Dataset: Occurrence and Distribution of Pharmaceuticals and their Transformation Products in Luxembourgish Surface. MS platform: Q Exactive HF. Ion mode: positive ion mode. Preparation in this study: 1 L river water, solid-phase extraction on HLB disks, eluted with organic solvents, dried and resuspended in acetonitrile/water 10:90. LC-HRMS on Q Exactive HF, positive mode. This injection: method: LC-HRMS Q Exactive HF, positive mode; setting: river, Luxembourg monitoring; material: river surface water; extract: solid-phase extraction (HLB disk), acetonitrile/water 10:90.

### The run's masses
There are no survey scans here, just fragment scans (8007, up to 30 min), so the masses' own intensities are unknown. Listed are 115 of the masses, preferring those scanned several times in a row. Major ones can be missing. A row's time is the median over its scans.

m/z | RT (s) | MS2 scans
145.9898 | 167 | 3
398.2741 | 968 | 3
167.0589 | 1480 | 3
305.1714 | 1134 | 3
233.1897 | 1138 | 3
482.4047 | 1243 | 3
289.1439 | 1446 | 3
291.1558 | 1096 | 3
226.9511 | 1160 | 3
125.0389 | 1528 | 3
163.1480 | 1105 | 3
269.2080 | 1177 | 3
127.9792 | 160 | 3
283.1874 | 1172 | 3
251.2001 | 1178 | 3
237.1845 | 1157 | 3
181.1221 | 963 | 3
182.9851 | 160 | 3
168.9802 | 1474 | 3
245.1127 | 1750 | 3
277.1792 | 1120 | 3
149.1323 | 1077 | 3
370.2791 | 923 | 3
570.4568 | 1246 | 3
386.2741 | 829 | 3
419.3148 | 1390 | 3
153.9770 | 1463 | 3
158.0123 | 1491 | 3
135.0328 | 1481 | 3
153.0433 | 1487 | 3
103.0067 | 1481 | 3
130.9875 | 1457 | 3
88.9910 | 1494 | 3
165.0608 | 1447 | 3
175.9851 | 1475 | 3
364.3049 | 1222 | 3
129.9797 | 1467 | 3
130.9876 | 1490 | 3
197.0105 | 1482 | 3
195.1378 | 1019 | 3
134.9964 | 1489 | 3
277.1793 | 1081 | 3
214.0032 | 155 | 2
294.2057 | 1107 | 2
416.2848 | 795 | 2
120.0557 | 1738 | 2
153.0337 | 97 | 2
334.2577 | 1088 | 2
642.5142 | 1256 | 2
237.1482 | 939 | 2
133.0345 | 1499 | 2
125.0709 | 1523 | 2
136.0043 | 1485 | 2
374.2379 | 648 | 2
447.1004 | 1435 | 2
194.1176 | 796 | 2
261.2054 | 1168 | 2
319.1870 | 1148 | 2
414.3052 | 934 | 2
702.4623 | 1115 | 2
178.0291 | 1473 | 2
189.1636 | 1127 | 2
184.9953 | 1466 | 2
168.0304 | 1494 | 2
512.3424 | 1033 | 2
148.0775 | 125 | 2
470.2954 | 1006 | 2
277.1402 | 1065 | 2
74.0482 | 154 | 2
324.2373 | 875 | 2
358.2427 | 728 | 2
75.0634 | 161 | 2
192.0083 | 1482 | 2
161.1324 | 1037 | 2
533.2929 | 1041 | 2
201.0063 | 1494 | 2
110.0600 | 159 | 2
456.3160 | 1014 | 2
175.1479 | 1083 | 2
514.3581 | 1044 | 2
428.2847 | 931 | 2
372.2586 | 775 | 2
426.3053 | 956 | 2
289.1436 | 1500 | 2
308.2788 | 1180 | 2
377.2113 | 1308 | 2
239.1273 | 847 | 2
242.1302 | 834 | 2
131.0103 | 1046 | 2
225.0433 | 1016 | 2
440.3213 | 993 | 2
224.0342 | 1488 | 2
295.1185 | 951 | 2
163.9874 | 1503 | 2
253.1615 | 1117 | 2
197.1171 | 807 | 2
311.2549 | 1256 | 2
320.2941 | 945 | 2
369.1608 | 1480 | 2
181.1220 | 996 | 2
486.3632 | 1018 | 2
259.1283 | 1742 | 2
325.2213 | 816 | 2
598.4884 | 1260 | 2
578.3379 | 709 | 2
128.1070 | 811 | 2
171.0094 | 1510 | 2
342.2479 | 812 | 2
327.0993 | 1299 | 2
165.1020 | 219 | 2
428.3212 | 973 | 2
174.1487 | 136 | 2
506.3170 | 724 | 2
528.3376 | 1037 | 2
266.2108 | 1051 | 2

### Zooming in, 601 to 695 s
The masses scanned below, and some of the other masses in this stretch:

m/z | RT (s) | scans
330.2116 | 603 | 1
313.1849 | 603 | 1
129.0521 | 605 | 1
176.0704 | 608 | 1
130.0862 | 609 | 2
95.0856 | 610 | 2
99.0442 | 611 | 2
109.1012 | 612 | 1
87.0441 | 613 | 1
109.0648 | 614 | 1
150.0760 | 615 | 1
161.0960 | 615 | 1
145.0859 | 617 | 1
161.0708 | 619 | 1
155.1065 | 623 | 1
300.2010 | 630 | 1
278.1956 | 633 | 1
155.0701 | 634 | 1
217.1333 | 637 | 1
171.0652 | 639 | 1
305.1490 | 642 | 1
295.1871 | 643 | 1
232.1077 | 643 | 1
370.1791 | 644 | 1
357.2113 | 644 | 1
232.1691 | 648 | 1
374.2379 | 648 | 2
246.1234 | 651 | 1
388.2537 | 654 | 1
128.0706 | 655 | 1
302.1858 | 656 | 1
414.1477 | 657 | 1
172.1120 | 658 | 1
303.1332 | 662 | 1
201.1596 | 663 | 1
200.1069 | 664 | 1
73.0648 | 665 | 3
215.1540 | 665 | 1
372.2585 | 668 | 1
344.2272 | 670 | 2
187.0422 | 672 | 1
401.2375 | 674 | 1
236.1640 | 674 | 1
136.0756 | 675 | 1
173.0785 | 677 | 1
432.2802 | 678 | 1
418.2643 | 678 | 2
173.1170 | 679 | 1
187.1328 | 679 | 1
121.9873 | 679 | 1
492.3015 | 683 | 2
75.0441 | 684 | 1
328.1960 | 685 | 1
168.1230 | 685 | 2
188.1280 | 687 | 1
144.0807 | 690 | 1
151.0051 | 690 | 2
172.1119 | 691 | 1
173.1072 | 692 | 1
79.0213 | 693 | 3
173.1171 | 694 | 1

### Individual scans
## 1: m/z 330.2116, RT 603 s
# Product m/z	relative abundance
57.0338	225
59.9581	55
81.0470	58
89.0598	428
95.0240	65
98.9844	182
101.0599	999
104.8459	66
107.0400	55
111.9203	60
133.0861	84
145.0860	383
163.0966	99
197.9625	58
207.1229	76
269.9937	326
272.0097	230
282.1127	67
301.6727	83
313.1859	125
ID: Ion formula C13H32NO8+; adduct and structure open. Another ion of the same compound would help confirm this. Confidence 0.92.
Assigned peaks:
  313.1859: C13H29O8+ loss of NH3
  163.0966: C7H15O4+
  145.0860: C7H13O3+
  133.0861: C6H13O3+
  101.0599: C5H9O2+
  89.0598: C4H9O2+
  57.0338: C3H5O+

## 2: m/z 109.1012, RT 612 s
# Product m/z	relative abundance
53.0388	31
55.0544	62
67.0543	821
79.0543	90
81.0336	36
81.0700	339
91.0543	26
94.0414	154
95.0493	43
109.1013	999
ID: Ion formula C8H13+; adduct and structure open. Confidence 1.00.
Assigned peaks:
  109.1013: C8H13+ precursor
  81.0700: C6H9+ loss of C2H4
  79.0543: C6H7+ loss of C2H6
  67.0543: C5H7+ loss of C3H6
  55.0544: C4H7+ loss of C4H6

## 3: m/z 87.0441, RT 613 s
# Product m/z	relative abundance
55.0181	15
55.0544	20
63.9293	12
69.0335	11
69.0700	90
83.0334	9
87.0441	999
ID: Tentative composition C4H7O2+. Possibly formed in the source.

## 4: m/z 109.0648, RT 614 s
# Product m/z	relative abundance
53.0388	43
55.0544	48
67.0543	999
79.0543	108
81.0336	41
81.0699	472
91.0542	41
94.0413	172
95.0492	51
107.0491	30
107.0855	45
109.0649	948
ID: Ion formula C7H9O+; adduct and structure open. Confidence 1.00.
Assigned peaks:
  109.0649: C7H9O+ precursor
  95.0492: C6H7O+ loss of CH2
  94.0413: C6H6O+•
  91.0542: C7H7+ loss of H2O
  81.0699: C6H9+ loss of CO
  81.0336: C5H5O+ loss of C2H4
  79.0543: C6H7+ loss of CH2O
  67.0543: C5H7+ loss of C2H2O
  55.0544: C4H7+ loss of C3H2O
  53.0388: C4H5+ loss of C3H4O

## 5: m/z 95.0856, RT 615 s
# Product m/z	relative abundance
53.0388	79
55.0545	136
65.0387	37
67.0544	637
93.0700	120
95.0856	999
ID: Ion formula C7H11+; adduct and structure open. Confidence 1.00.
Chance of each structure for C7H12O [M+H-H2O]+:
  11% 2E,4Z-Heptadien-1-ol, CCC=CC=CCO
  89% none of these
Assigned peaks:
  95.0856: C7H11+ precursor
  67.0544: C5H7+ loss of C2H4
  65.0387: C5H5+ loss of C2H6
  55.0545: C4H7+ loss of C3H4
  53.0388: C4H5+ loss of C3H6

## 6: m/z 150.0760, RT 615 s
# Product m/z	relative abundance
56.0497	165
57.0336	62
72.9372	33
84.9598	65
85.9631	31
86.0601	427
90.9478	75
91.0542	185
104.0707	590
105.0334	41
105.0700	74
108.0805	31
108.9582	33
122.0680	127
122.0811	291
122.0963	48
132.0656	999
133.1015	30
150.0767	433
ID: Ion C5H12NO4+, likely [M+H]+ of C5H11NO4; structure open. Confidence 0.98. Likely class: Carboxylic acids and derivatives.
Chance of each structure for C5H11NO4 [M+H]+:
  48% N-[1,3-dihydroxy-2-(hydroxymethyl)propan-2-yl]formamide, O=CNC(CO)(CO)CO
  10% N-(2,3,4-trihydroxybutyl)formamide, O=CNCC(O)C(O)CO
  42% none of these
Assigned peaks:
  150.0767: C5H12NO4+ precursor
  132.0656: C5H10NO3+ loss of H2O
  122.0811: C4H12NO3+ loss of CO
  104.0707: C4H10NO2+ loss of CH2O2
  86.0601: C4H8NO+ loss of CH2O2 + H2O
  57.0336: C3H5O+ loss of C2H7NO3
  56.0497: C3H6N+ loss of C2H6O4

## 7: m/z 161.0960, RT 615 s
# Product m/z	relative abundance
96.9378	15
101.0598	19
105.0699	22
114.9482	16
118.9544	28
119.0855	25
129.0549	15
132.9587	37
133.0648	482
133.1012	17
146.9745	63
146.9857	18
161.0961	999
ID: Ion formula C11H13O+; adduct and structure open. Confidence 1.00.
Assigned peaks:
  161.0961: C11H13O+ precursor
  133.0648: C9H9O+ loss of C2H4
  119.0855: C9H11+ loss of C2H2O
  105.0699: C8H9+ loss of C3H4O

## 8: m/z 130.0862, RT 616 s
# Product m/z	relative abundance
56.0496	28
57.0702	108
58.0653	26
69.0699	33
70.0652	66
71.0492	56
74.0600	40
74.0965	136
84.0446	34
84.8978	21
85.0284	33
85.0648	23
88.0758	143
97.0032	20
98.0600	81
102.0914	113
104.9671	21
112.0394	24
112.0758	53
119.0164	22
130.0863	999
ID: Ion formula C6H12NO2+; adduct and structure open. Confidence 1.00.
Assigned peaks:
  130.0863: C6H12NO2+ precursor
  112.0758: C6H10NO+ loss of H2O
  102.0914: C5H12NO+ loss of CO
  98.0600: C5H8NO+ loss of CH4O
  88.0758: C4H10NO+ loss of C2H2O
  85.0648: C5H9O+ loss of CH3NO
  85.0284: C4H5O2+ loss of C2H7N
  84.0446: C4H6NO+ loss of C2H6O
  74.0965: C4H12N+ loss of C2O2
  74.0600: C3H8NO+ loss of C3H4O
  71.0492: C4H7O+ loss of C2H5NO
  70.0652: C4H8N+ loss of C2H4O2
  69.0699: C5H9+ loss of CH3NO2
  58.0653: C3H8N+ loss of C3H4O2
  57.0702: C4H9+ loss of C2H3NO2
  56.0496: C3H6N+ loss of C3H6O2

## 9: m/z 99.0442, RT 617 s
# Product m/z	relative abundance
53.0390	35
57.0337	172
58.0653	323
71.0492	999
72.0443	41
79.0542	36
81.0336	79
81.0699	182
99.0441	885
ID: Ion formula C5H7O2+; adduct and structure open. Confidence 1.00.
Assigned peaks:
  99.0441: C5H7O2+ precursor
  81.0336: C5H5O+ loss of H2O
  71.0492: C4H7O+ loss of CO
  57.0337: C3H5O+ loss of C2H2O

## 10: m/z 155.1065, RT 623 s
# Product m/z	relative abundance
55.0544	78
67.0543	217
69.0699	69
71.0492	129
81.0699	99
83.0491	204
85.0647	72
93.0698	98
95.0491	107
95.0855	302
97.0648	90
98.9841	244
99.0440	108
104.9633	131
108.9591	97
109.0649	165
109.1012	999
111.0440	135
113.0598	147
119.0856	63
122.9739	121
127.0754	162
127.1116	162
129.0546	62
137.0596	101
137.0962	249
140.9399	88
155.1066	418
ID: Ion formula C9H15O2+; adduct and structure open. Confidence 0.99.
Assigned peaks:
  155.1066: C9H15O2+ precursor
  137.0962: C9H13O+ loss of H2O
  127.1116: C8H15O+ loss of CO
  127.0754: C7H11O2+ loss of C2H4
  119.0856: C9H11+ loss of 2 H2O
  113.0598: C6H9O2+ loss of C3H6
  111.0440: C6H7O2+ loss of C3H8
  109.1012: C8H13+ loss of CH2O2
  109.0649: C7H9O+ loss of C2H6O
  99.0440: C5H7O2+ loss of C4H8
  97.0648: C6H9O+ loss of C3H6O
  95.0855: C7H11+ loss of C2H4O2
  95.0491: C6H7O+ loss of C3H8O
  93.0698: C7H9+ loss of C2H6O2
  85.0647: C5H9O+ loss of C4H6O
  83.0491: C5H7O+ loss of C4H8O
  81.0699: C6H9+ loss of C3H6O2
  71.0492: C4H7O+ loss of C5H8O
  69.0699: C5H9+ loss of C4H6O2
  67.0543: C5H7+ loss of C4H8O2
  55.0544: C4H7+

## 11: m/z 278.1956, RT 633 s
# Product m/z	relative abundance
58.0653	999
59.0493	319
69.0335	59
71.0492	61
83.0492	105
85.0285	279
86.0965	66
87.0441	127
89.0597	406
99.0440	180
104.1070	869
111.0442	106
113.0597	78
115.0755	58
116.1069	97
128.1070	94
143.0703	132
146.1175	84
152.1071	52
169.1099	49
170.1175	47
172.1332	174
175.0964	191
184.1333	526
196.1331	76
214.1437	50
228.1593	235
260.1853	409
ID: Ion C13H28NO5+, likely [M+H]+ of C13H27NO5; structure open. Confidence 0.83.
Assigned peaks:
  260.1853: C13H26NO4+ loss of H2O
  228.1593: C12H22NO3+
  214.1437: C11H20NO3+
  196.1331: C11H18NO2+
  184.1333: C10H18NO2+
  175.0964: C8H15O4+
  172.1332: C9H18NO2+
  152.1071: C9H14NO+
  146.1175: C7H16NO2+
  143.0703: C7H11O3+
  128.1070: C7H14NO+
  116.1069: C6H14NO+
  115.0755: C6H11O2+
  113.0597: C6H9O2+
  111.0442: C6H7O2+
  104.1070: C5H14NO+
  99.0440: C5H7O2+
  89.0597: C4H9O2+
  87.0441: C4H7O2+
  86.0965: C5H12N+
  85.0285: C4H5O2+
  83.0492: C5H7O+
  71.0492: C4H7O+
  69.0335: C4H5O+
  59.0493: C3H7O+
  58.0653: C3H8N+

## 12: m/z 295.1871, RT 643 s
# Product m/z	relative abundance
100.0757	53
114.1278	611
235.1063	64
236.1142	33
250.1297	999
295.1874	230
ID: Losses from the precursor: C2H7N to 250.1297. Fragments with one fitting formula: 114.1278 C7H16N+. Tentative formulas, best first: C12H27N2O6+, score 0.25. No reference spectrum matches.

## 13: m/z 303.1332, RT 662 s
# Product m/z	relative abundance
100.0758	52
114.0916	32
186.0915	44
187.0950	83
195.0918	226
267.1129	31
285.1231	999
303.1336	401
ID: Ion formula C16H19N2O4+; adduct and structure open. Confidence 0.99.
Chance of each structure for C16H18N2O4 [M+H]+:
  39% Aspergillspin B, OCC(O)C(O)CC(O)c1nccc2c1[nH]c1ccccc12
  61% none of these
Assigned peaks:
  303.1336: C16H19N2O4+ precursor
  285.1231: C16H17N2O3+ loss of H2O
  195.0918: C13H11N2+
  186.0915: C12H12NO+
  100.0758: C5H10NO+

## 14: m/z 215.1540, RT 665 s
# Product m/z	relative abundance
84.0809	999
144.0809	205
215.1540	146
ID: Tentatively Pyr-T, c1ccc2c(CCN3CCCC3)c[nH]c2c1 (C14H18N2, [M+H]+). Confidence 0.53. Likely class: Indoles and derivatives.
Chance of each structure for C14H18N2 [M+H]+:
  53% Pyr-T, c1ccc2c(CCN3CCCC3)c[nH]c2c1
  47% none of these
Assigned peaks:
  215.1540: C14H19N2+ precursor
  144.0809: C10H10N+ loss of C4H9N
  84.0809: C5H10N+

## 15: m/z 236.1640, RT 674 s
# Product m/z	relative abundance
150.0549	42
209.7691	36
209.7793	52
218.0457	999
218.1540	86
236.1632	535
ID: Tentative composition C14H22NO2+. A better scan would help confirm this. Much of the strong signal is not assigned to this ion.

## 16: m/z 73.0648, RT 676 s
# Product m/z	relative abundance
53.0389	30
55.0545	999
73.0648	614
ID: Ion C4H9O+, likely [M+H]+ of C4H8O; structure open. Confidence 0.95. Likely class: Organooxygen compounds.
Chance of each structure for C4H8O [M+H]+:
  47% Butanone, CCC(C)=O
  11% 2-methylpropanal, CC(C)C=O
  42% none of these
Assigned peaks:
  73.0648: C4H9O+ precursor
  55.0545: C4H7+ loss of H2O

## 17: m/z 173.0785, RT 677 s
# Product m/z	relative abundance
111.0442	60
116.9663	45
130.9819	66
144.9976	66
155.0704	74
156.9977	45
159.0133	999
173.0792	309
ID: Tentative composition C6H14NaO4+. Another ion of the same compound would help confirm this. Much of the strong signal is not assigned to this ion.

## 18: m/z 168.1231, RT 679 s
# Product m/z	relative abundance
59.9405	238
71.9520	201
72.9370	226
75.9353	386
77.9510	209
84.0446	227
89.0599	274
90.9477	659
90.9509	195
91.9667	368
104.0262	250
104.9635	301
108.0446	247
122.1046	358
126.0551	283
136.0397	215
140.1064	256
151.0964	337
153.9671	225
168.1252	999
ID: Tentative composition C6H18NO4+. Another ion of the same compound would help confirm this.

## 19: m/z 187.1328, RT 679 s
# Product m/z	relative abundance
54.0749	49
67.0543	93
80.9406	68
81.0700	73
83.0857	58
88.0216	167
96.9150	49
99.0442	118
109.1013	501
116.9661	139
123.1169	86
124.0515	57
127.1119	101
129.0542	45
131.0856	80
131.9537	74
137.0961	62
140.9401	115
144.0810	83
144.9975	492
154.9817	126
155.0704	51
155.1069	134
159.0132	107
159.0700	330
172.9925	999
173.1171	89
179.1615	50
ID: Tentative composition C10H19O3+. This spectrum alone may not be enough to confirm it.

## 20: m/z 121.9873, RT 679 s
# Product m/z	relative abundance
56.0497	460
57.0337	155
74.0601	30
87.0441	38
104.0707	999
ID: No confident formula. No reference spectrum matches.

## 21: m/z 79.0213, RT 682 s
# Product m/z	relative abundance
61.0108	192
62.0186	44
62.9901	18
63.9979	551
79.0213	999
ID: [M+H]+ of C2H6OS: Dimethyl sulfoxide, C[S+](C)[O-]. Confidence 0.90.
Chance of each structure for C2H6OS [M+H]+:
  90% Dimethyl sulfoxide, C[S+](C)[O-]
  10% none of these
Assigned peaks:
  79.0213: C2H7OS+ precursor
  61.0108: C2H5S+ loss of H2O

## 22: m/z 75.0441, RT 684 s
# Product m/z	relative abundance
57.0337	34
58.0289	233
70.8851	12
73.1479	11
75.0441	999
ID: Ion C3H7O2+, likely [M+H]+ of C3H6O2; structure open.

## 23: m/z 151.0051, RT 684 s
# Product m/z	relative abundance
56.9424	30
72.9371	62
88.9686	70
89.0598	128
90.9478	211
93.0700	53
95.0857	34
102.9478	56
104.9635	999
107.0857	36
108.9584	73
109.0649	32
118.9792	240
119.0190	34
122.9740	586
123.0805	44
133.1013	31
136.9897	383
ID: Reads as inorganic or metal-containing ion. Confidence 0.80.

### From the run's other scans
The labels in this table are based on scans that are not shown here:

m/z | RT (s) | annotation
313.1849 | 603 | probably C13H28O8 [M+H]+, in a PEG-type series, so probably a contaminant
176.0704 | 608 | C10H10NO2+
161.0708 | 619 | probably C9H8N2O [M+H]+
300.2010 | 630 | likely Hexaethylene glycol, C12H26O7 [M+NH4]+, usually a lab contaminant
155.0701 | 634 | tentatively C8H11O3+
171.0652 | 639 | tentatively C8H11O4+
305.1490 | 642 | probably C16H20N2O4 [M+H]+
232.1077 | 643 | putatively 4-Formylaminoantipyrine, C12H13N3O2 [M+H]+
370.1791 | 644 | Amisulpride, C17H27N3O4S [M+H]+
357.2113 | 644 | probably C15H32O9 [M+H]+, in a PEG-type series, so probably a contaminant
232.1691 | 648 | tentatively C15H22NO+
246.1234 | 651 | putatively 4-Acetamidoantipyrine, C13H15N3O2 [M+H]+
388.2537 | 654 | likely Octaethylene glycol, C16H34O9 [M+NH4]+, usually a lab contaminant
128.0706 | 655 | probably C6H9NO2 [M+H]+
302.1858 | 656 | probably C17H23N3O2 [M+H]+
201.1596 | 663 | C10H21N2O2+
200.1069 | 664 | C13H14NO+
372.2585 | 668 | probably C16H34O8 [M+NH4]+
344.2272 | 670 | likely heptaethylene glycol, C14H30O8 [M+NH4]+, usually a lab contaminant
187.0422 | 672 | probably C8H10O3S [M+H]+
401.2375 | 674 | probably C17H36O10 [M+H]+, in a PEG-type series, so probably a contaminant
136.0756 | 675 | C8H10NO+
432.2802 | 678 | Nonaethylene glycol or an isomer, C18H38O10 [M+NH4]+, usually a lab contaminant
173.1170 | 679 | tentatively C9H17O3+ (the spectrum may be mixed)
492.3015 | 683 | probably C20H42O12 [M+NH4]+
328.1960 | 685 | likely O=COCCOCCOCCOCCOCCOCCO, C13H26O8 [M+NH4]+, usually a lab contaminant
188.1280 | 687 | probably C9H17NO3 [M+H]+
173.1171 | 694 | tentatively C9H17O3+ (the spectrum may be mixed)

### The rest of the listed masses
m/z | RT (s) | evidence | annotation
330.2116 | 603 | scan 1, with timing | probably [M+NH4]+ of the molecule that gives 313.1849 (C13H28O8), in a PEG-type series, so probably a contaminant
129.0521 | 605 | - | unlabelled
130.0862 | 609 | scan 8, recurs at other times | C6H12NO2+ (perhaps background, or a peak's tail)
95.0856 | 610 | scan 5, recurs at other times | C7H11+ (perhaps background, or a peak's tail)
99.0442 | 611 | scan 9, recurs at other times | C5H7O2+ (perhaps background, or a peak's tail)
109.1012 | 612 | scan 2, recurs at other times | C8H13+ (perhaps background, or a peak's tail)
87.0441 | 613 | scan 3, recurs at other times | tentatively C4H7O2+ (perhaps background, or a peak's tail)
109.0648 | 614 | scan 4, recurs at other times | C7H9O+ (perhaps background, or a peak's tail)
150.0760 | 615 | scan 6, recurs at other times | probably C5H11NO4 [M+H]+ (perhaps background, or a peak's tail)
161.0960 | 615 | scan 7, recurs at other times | C11H13O+ (perhaps background, or a peak's tail)
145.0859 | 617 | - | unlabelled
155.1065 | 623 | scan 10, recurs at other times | C9H15O2+ (perhaps background, or a peak's tail)
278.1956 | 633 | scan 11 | probably C13H27NO5 [M+H]+
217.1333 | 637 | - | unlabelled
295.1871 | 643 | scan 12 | unlabelled
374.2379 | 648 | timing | probably [M+NH4]+ of the molecule that gives 357.2113 (C15H32O9), in a PEG-type series, so probably a contaminant
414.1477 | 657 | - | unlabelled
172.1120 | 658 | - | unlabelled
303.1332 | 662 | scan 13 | C16H19N2O4+
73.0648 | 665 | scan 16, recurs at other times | probably C4H8O [M+H]+ (perhaps background, or a peak's tail)
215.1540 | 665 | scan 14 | tentatively Pyr-T, C14H18N2 [M+H]+
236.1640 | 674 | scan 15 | tentatively C14H22NO2+ (the spectrum may be mixed)
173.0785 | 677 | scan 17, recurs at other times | tentatively C6H14NaO4+ (the spectrum may be mixed) (perhaps background, or a peak's tail)
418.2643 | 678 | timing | probably [M+NH4]+ of the molecule that gives 401.2375 (C17H36O10), in a PEG-type series, so probably a contaminant
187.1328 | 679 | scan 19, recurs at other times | tentatively C10H19O3+ (perhaps background, or a peak's tail)
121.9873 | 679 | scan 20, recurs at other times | unlabelled (perhaps background, or a peak's tail)
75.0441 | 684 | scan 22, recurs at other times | probably C3H6O2 [M+H]+ (perhaps background, or a peak's tail)
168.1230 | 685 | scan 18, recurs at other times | tentatively C6H18NO4+ (perhaps background, or a peak's tail)
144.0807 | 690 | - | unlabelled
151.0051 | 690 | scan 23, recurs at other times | probably an inorganic or metal-containing ion (perhaps background, or a peak's tail)
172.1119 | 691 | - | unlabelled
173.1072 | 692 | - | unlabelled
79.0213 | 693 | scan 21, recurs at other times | Dimethyl sulfoxide, C2H6OS [M+H]+, usually a lab contaminant (perhaps background, or a peak's tail)

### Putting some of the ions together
- At 603 s, 2 masses probably come from one molecule, C13H28O8, in a PEG-type series, so probably a contaminant: 313.1849 [M+H]+ and 330.2116 [M+NH4]+.
- At 644 s, 2 masses probably come from one molecule, C15H32O9, in a PEG-type series, so probably a contaminant: 357.2113 [M+H]+ and 374.2379 [M+NH4]+.
- At 674 s, 2 masses probably come from one molecule, C17H36O10, in a PEG-type series, so probably a contaminant: 401.2375 [M+H]+ and 418.2643 [M+NH4]+.